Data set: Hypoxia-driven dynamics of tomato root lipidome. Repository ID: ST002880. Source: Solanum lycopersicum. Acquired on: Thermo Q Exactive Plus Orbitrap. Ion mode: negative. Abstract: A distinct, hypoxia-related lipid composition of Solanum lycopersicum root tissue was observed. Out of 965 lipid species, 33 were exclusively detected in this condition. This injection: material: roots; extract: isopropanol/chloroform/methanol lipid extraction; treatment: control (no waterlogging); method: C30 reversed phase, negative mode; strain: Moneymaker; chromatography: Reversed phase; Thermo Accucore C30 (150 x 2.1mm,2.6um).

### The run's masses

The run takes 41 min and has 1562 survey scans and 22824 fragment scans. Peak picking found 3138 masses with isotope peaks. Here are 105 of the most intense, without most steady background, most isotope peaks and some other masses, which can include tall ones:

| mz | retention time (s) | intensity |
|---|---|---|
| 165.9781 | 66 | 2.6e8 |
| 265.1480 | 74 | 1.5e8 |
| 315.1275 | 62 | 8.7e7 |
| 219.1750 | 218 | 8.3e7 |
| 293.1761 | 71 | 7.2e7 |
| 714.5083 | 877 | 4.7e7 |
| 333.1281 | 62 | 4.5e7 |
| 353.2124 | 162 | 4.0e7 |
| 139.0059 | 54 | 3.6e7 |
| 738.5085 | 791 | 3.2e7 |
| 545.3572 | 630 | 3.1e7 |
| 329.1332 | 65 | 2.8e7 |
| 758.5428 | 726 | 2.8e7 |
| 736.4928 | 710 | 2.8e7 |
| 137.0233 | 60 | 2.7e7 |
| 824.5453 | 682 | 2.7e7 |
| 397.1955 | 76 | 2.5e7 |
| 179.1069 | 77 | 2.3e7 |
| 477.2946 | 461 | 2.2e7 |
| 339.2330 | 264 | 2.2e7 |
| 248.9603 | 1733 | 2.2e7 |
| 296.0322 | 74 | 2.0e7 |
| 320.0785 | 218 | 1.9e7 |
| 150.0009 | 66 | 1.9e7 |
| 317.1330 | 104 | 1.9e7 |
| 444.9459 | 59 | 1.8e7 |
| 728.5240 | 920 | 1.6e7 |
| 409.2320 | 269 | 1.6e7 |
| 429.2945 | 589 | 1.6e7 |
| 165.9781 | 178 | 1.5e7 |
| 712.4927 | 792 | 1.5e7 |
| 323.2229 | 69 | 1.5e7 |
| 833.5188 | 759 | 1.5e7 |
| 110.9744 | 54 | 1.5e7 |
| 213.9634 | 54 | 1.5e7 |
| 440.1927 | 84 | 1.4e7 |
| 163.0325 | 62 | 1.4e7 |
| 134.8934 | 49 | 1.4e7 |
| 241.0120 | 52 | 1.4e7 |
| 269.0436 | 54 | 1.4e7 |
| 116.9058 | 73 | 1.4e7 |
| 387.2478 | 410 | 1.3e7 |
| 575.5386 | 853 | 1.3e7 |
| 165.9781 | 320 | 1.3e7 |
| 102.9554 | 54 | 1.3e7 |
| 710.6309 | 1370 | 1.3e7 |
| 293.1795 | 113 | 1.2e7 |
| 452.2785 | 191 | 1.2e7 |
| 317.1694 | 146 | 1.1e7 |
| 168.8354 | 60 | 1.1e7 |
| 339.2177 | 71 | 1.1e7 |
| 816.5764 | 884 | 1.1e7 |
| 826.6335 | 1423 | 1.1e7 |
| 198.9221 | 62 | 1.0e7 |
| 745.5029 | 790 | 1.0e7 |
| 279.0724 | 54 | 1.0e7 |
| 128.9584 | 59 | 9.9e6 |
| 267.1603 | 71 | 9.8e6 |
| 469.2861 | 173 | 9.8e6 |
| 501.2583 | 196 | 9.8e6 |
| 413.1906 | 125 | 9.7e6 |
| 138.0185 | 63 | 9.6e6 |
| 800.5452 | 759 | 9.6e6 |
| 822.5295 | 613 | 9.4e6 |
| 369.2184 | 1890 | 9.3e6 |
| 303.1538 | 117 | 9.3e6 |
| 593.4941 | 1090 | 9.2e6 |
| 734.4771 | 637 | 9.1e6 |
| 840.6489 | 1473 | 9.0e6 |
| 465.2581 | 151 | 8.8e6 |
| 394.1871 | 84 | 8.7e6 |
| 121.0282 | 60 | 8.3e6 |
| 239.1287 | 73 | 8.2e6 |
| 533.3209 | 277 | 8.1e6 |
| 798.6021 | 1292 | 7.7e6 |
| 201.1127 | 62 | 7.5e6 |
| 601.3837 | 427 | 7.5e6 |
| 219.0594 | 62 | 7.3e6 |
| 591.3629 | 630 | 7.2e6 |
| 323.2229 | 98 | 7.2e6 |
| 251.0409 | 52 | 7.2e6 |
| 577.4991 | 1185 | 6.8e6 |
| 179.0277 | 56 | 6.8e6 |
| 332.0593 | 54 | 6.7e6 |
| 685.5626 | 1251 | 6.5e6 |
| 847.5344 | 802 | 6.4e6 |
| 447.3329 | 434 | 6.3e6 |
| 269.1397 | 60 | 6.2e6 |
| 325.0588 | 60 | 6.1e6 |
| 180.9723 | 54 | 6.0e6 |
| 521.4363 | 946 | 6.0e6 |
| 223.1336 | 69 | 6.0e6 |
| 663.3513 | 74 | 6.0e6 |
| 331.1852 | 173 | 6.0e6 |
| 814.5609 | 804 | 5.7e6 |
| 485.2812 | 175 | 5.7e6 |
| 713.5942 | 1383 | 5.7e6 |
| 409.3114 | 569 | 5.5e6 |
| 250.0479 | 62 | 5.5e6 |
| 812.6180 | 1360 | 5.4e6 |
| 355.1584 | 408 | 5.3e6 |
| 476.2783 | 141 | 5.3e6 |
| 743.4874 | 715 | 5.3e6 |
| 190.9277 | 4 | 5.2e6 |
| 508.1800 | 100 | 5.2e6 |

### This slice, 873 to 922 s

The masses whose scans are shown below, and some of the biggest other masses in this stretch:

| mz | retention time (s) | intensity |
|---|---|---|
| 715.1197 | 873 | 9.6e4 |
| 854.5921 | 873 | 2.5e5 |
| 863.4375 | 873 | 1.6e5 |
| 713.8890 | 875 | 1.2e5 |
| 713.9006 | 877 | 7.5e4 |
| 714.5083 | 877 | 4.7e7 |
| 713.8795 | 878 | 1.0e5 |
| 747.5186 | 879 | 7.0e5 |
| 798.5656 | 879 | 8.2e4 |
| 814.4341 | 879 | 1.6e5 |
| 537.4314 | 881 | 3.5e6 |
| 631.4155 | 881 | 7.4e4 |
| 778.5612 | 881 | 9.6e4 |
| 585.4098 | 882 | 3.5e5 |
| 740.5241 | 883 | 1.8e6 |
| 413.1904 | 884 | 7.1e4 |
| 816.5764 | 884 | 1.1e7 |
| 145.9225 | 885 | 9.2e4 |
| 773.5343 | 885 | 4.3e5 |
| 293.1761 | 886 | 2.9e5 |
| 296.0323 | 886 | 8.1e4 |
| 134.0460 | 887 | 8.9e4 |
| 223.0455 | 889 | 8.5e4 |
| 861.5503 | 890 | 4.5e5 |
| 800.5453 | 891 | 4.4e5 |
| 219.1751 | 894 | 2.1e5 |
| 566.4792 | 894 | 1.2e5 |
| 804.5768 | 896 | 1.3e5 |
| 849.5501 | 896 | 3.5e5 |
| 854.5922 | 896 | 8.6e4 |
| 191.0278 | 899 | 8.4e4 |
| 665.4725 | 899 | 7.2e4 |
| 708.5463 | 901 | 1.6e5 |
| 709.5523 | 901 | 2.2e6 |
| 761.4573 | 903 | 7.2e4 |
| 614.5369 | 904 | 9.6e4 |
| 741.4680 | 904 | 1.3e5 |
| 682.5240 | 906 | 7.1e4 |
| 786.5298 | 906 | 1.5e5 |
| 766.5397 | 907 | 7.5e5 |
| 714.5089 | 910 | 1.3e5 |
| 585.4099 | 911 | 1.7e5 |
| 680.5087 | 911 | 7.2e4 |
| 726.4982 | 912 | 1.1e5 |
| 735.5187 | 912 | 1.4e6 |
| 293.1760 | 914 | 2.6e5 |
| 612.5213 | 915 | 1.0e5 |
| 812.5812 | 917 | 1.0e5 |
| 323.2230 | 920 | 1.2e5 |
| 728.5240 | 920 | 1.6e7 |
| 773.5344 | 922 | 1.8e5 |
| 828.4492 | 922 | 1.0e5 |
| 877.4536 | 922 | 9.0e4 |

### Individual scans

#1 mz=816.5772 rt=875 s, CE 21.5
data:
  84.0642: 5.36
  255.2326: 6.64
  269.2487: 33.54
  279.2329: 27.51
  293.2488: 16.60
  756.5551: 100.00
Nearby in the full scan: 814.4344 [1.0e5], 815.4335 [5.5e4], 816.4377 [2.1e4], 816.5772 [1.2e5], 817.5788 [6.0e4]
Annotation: Level 3: PC 17:0_18:2 | C43H82NO8P | [M+HCOO]-.
Annotated peaks: 756.5551: C42H79NO8P-; 293.2488: C19H33O2-; 279.2329: C18H31O2-; 269.2487: C17H33O2-; 255.2326: C16H31O2-

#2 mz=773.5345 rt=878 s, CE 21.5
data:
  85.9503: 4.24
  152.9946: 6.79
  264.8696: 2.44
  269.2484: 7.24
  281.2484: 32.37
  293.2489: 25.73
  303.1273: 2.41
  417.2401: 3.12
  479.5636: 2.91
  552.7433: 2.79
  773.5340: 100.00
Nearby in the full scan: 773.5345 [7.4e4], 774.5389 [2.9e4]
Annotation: [M-H]- of PG 18:1_18:1, C42H79O10P (rule-based lipid annotation).
Annotated peaks: 773.5340: precursor; 417.2401: C21H38O6P-; 293.2489: C19H33O2-; 281.2484: C18H33O2-; 269.2484: C17H33O2-

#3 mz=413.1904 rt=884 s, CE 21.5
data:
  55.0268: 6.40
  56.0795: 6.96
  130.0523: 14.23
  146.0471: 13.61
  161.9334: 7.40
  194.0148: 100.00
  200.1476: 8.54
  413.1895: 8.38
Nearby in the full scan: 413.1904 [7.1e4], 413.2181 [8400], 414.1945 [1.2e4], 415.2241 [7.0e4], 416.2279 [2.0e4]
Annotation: Ion C23H29N2O3S-, likely [M-H]- of C23H30N2O3S; structure open.
Annotated peaks: 413.1895: precursor; 200.1476: C11H22NS-; 194.0148: C8H6N2O2S-•
Structure candidates for C23H30N2O3S [M-H]-, most likely first: Cc1ccc2nc(S(=O)(=O)Cc3cc(C(C)(C)C)c(O)c(C(C)(C)C)c3)[nH]c2c1 (in silico) 15%; not listed 85%

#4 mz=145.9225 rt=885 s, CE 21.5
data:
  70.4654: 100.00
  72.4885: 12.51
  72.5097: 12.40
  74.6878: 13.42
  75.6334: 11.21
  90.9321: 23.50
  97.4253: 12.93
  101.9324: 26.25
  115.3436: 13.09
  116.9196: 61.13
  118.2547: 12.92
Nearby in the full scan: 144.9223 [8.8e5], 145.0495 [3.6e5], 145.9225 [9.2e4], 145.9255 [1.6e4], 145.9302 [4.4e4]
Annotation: Likely inorganic or metal-containing ion. The spectrum may be mixed.

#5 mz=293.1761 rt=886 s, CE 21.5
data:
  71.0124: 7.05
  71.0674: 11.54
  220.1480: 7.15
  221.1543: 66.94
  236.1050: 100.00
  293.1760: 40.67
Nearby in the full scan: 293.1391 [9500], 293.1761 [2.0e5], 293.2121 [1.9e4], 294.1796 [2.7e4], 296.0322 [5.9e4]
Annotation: Ion C17H25O4-, likely [M-H]- of C17H26O4; structure open.
Annotated peaks: 293.1760: precursor; 236.1050: C13H16O4-•; 221.1543: C14H21O2-
Structure candidates for C17H26O4 [M-H]-, most likely first: CC(C)(C)C1=CC(O)(CCC(=O)O)C=C(C(C)(C)C)C1=O 37%; CCOC(=O)C1=CC(O)(C(C)(C)C)C(=O)C(C(C)(C)C)=C1 4%; (3,5-ditert-butyl-4-hydroxyphenyl) 3-hydroxypropanoate, CC(C)(C)c1cc(OC(=O)CCO)cc(C(C)(C)C)c1O 4%; not listed 55%

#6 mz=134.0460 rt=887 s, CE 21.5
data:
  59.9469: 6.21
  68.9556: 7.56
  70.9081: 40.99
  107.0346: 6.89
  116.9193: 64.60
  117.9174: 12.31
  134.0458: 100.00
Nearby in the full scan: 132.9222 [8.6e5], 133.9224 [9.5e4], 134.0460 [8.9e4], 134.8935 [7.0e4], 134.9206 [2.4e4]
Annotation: No confident match or formula. The spectrum may be mixed.

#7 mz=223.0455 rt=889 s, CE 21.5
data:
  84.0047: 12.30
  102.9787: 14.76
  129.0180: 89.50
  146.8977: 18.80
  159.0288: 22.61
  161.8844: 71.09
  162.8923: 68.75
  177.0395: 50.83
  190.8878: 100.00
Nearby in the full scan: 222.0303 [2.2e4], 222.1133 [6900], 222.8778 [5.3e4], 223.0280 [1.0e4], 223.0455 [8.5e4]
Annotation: Likely inorganic or metal-containing ion.

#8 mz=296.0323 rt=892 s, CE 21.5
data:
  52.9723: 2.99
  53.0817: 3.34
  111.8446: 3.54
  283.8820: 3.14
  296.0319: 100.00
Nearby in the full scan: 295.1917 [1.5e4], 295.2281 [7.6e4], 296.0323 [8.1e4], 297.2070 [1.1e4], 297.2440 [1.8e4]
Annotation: Likely inorganic or metal-containing ion.

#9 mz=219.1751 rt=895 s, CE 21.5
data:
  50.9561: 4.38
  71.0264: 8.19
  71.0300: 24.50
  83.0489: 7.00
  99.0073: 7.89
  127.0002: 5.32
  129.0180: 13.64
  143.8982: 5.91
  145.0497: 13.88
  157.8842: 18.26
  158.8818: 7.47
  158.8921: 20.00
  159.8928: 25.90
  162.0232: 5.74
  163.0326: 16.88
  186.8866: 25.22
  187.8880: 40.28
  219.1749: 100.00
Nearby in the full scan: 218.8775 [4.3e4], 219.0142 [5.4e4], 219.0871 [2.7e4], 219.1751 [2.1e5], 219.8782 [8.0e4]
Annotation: Likely inorganic or metal-containing ion. The spectrum may be mixed.

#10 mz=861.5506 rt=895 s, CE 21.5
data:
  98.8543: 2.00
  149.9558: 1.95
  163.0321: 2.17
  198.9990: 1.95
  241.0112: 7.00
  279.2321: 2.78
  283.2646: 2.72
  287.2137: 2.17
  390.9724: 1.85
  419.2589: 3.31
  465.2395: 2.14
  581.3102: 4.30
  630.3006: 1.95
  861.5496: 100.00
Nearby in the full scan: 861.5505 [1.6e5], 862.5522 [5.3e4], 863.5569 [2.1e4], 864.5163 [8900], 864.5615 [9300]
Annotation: PI 18:0_18:2, C45H83O13P, [M-H]-; phosphatidylinositol by its class-specific fragments.
Annotated peaks: 861.5496: precursor; 581.3102: C27H50O11P-; 419.2589: C28H35O3-; 283.2646: C18H35O2-; 279.2321: C18H31O2-; 241.0112: C6H10O8P-

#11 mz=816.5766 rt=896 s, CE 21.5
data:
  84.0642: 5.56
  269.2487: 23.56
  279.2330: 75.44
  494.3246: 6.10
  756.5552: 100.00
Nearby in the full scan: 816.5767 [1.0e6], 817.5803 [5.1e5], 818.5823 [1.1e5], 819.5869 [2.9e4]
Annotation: The fragments point to phosphatidylcholine: PC 17:0_18:2, C43H82NO8P, [M+HCOO]-. Chain lengths come from the fragments; sn-positions and double-bond positions are open.
Annotated peaks: 756.5552: C42H79NO8P-; 494.3246: C24H49NO7P-; 279.2330: C18H31O2-; 269.2487: C17H33O2-

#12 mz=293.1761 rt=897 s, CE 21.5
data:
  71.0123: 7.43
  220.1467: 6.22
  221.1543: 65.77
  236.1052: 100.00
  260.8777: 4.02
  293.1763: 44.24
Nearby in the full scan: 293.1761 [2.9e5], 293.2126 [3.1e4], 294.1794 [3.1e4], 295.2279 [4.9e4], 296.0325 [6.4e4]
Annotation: Ion formula C17H25O4-; adduct and structure open.
Annotated peaks: 293.1763: precursor; 236.1052: C13H16O4-•; 221.1543: C14H21O2-

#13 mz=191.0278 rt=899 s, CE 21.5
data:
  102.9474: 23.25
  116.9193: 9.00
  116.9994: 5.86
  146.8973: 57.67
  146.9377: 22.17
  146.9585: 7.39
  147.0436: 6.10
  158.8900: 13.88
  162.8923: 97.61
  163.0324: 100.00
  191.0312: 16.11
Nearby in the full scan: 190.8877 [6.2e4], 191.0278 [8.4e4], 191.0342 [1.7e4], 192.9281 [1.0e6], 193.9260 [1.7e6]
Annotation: Likely inorganic or metal-containing ion. The spectrum may be mixed.

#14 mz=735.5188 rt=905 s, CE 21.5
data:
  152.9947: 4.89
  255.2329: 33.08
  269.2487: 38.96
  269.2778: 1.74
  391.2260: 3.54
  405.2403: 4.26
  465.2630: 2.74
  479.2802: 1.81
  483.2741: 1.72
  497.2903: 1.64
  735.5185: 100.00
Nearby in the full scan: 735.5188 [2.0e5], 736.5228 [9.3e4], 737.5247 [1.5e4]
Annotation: The fragments point to phosphatidylglycerol (or its isomer BMP): PG 16:0_17:0, C39H77O10P, [M-H]-.
Annotated peaks: 735.5185: precursor; 483.2741: C22H44O9P-; 465.2630: C22H42O8P-; 405.2403: C20H38O6P-; 391.2260: C19H36O6P-; 269.2487: C17H33O2-; 255.2329: C16H31O2-

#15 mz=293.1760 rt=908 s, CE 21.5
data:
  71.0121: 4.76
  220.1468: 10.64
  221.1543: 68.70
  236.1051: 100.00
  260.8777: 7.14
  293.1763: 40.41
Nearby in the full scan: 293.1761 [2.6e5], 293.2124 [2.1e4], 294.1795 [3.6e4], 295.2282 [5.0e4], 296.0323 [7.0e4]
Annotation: Ion formula C17H25O4-; adduct and structure open.
Annotated peaks: 293.1763: precursor; 236.1051: C13H16O4-•; 221.1543: C14H21O2-; 220.1468: C14H20O2-•

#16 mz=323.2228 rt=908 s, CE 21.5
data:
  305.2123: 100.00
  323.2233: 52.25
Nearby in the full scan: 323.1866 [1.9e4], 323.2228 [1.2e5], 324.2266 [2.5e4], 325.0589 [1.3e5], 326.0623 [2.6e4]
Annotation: Ion C19H31O4-, likely [M-H]- of C19H32O4; structure open.
Annotated peaks: 323.2233: precursor; 305.2123: C19H29O3-

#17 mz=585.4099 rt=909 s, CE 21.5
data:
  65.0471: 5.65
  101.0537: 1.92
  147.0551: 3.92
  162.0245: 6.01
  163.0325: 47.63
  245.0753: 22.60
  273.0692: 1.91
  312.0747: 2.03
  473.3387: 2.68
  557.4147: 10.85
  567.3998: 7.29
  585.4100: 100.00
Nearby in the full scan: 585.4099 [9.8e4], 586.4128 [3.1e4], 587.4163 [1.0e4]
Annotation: Mass differences fit H2O to 567.3998, CO to 557.4147.

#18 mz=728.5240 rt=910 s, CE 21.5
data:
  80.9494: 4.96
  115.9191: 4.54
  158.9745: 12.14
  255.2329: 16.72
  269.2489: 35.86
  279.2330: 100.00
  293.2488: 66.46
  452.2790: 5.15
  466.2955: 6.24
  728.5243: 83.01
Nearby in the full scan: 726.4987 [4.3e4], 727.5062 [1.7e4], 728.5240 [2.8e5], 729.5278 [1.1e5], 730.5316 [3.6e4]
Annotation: phosphatidylethanolamine; PE 35:2; C40H76NO8P; [M-H]-.
Annotated peaks: 728.5243: precursor; 452.2790: C21H43NO7P-; 293.2488: C19H33O2-; 279.2330: C18H31O2-; 269.2489: C17H33O2-; 255.2329: C16H31O2-

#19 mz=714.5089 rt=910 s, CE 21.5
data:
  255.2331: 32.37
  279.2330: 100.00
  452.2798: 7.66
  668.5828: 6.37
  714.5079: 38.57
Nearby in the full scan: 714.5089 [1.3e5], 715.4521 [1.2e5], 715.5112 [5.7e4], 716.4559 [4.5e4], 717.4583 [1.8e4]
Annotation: Ion C39H73NO8P-, likely [M-H]- of C39H74NO8P; structure open. Likely class: Glycerophospholipids.
Annotated peaks: 714.5079: precursor; 279.2330: C18H31O2-; 255.2331: C16H31O2-

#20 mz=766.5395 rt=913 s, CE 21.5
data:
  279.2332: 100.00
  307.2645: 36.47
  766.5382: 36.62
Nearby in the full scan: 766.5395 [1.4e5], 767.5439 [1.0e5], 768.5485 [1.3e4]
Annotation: Ion C43H77NO8P-, likely [M-H]- of C43H78NO8P; structure open. Likely class: Glycerophospholipids.
Annotated peaks: 766.5382: precursor; 307.2645: C20H35O2-; 279.2332: C18H31O2-

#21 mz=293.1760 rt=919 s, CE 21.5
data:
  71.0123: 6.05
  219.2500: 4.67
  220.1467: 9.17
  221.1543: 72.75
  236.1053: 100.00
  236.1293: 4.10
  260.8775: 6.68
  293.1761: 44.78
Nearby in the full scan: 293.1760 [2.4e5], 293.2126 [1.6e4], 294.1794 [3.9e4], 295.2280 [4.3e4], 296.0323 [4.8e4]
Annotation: Ion C17H25O4-, likely [M-H]- of C17H26O4; structure open.
Annotated peaks: 293.1761: precursor; 236.1053: C13H16O4-•; 221.1543: C14H21O2-
Structure candidates for C17H26O4 [M-H]-, most likely first: CC(C)(C)C1=CC(O)(CCC(=O)O)C=C(C(C)(C)C)C1=O 37%; CCOC(=O)C1=CC(O)(C(C)(C)C)C(=O)C(C(C)(C)C)=C1 4%; (3,5-ditert-butyl-4-hydroxyphenyl) 3-hydroxypropanoate, CC(C)(C)c1cc(OC(=O)CCO)cc(C(C)(C)C)c1O 4%; not listed 55%

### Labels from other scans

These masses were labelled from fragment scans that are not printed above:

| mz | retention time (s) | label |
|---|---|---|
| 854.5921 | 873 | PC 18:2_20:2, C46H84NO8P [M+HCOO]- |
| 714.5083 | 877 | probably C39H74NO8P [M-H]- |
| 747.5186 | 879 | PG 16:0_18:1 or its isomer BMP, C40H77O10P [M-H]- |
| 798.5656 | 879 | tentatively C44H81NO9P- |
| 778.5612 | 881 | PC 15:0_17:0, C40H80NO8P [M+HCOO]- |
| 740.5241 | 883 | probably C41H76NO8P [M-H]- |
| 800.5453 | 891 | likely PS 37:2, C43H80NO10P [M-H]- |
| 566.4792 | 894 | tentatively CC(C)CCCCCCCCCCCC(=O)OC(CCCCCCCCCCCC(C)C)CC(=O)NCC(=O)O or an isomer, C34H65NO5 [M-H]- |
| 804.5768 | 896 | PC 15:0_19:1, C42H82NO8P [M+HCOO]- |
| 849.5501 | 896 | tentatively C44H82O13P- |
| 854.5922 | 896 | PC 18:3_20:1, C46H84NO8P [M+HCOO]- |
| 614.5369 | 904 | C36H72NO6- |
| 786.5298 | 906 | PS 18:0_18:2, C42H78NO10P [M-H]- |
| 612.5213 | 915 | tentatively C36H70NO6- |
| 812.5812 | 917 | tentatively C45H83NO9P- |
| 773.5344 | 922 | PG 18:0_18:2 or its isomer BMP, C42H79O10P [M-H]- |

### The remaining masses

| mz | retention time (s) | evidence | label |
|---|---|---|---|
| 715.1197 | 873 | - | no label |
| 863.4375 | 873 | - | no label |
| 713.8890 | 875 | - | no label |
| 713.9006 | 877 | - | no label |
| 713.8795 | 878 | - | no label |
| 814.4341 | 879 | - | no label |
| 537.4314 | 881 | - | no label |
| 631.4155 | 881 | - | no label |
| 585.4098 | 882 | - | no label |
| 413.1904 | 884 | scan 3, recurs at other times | probably C23H30N2O3S [M-H]- (perhaps background, or a peak's tail) |
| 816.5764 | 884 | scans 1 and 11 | PC 17:0_18:2, C43H82NO8P [M+HCOO]- |
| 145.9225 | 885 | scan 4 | probably an inorganic or metal-containing ion |
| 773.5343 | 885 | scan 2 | PG 18:1_18:1 or its isomer BMP, C42H79O10P [M-H]- |
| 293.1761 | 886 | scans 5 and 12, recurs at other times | probably C17H26O4 [M-H]- (perhaps background, or a peak's tail) |
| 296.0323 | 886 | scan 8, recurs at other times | probably an inorganic or metal-containing ion (perhaps background, or a peak's tail) |
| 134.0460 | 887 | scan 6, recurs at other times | no label (perhaps background, or a peak's tail) |
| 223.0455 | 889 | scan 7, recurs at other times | probably an inorganic or metal-containing ion (perhaps background, or a peak's tail) |
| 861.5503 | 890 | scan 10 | PI 18:0_18:2, C45H83O13P [M-H]- |
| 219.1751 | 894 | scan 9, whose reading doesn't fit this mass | no label |
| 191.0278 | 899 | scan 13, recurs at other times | probably an inorganic or metal-containing ion (perhaps background, or a peak's tail) |
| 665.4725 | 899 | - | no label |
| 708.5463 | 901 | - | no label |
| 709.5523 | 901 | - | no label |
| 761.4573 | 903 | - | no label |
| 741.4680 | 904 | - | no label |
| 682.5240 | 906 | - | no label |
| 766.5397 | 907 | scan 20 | probably C43H78NO8P [M-H]- |
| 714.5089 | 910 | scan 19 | probably C39H74NO8P [M-H]- |
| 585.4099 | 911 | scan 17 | no label |
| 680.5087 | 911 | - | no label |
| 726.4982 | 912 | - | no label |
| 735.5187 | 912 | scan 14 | PG 16:0_17:0 or its isomer BMP, C39H77O10P [M-H]- |
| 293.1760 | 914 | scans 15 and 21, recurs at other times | probably C17H26O4 [M-H]- (perhaps background, or a peak's tail) |
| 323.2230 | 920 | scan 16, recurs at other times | probably C19H32O4 [M-H]- (perhaps background, or a peak's tail) |
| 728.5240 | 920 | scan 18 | PE 35:2, C40H76NO8P [M-H]- |
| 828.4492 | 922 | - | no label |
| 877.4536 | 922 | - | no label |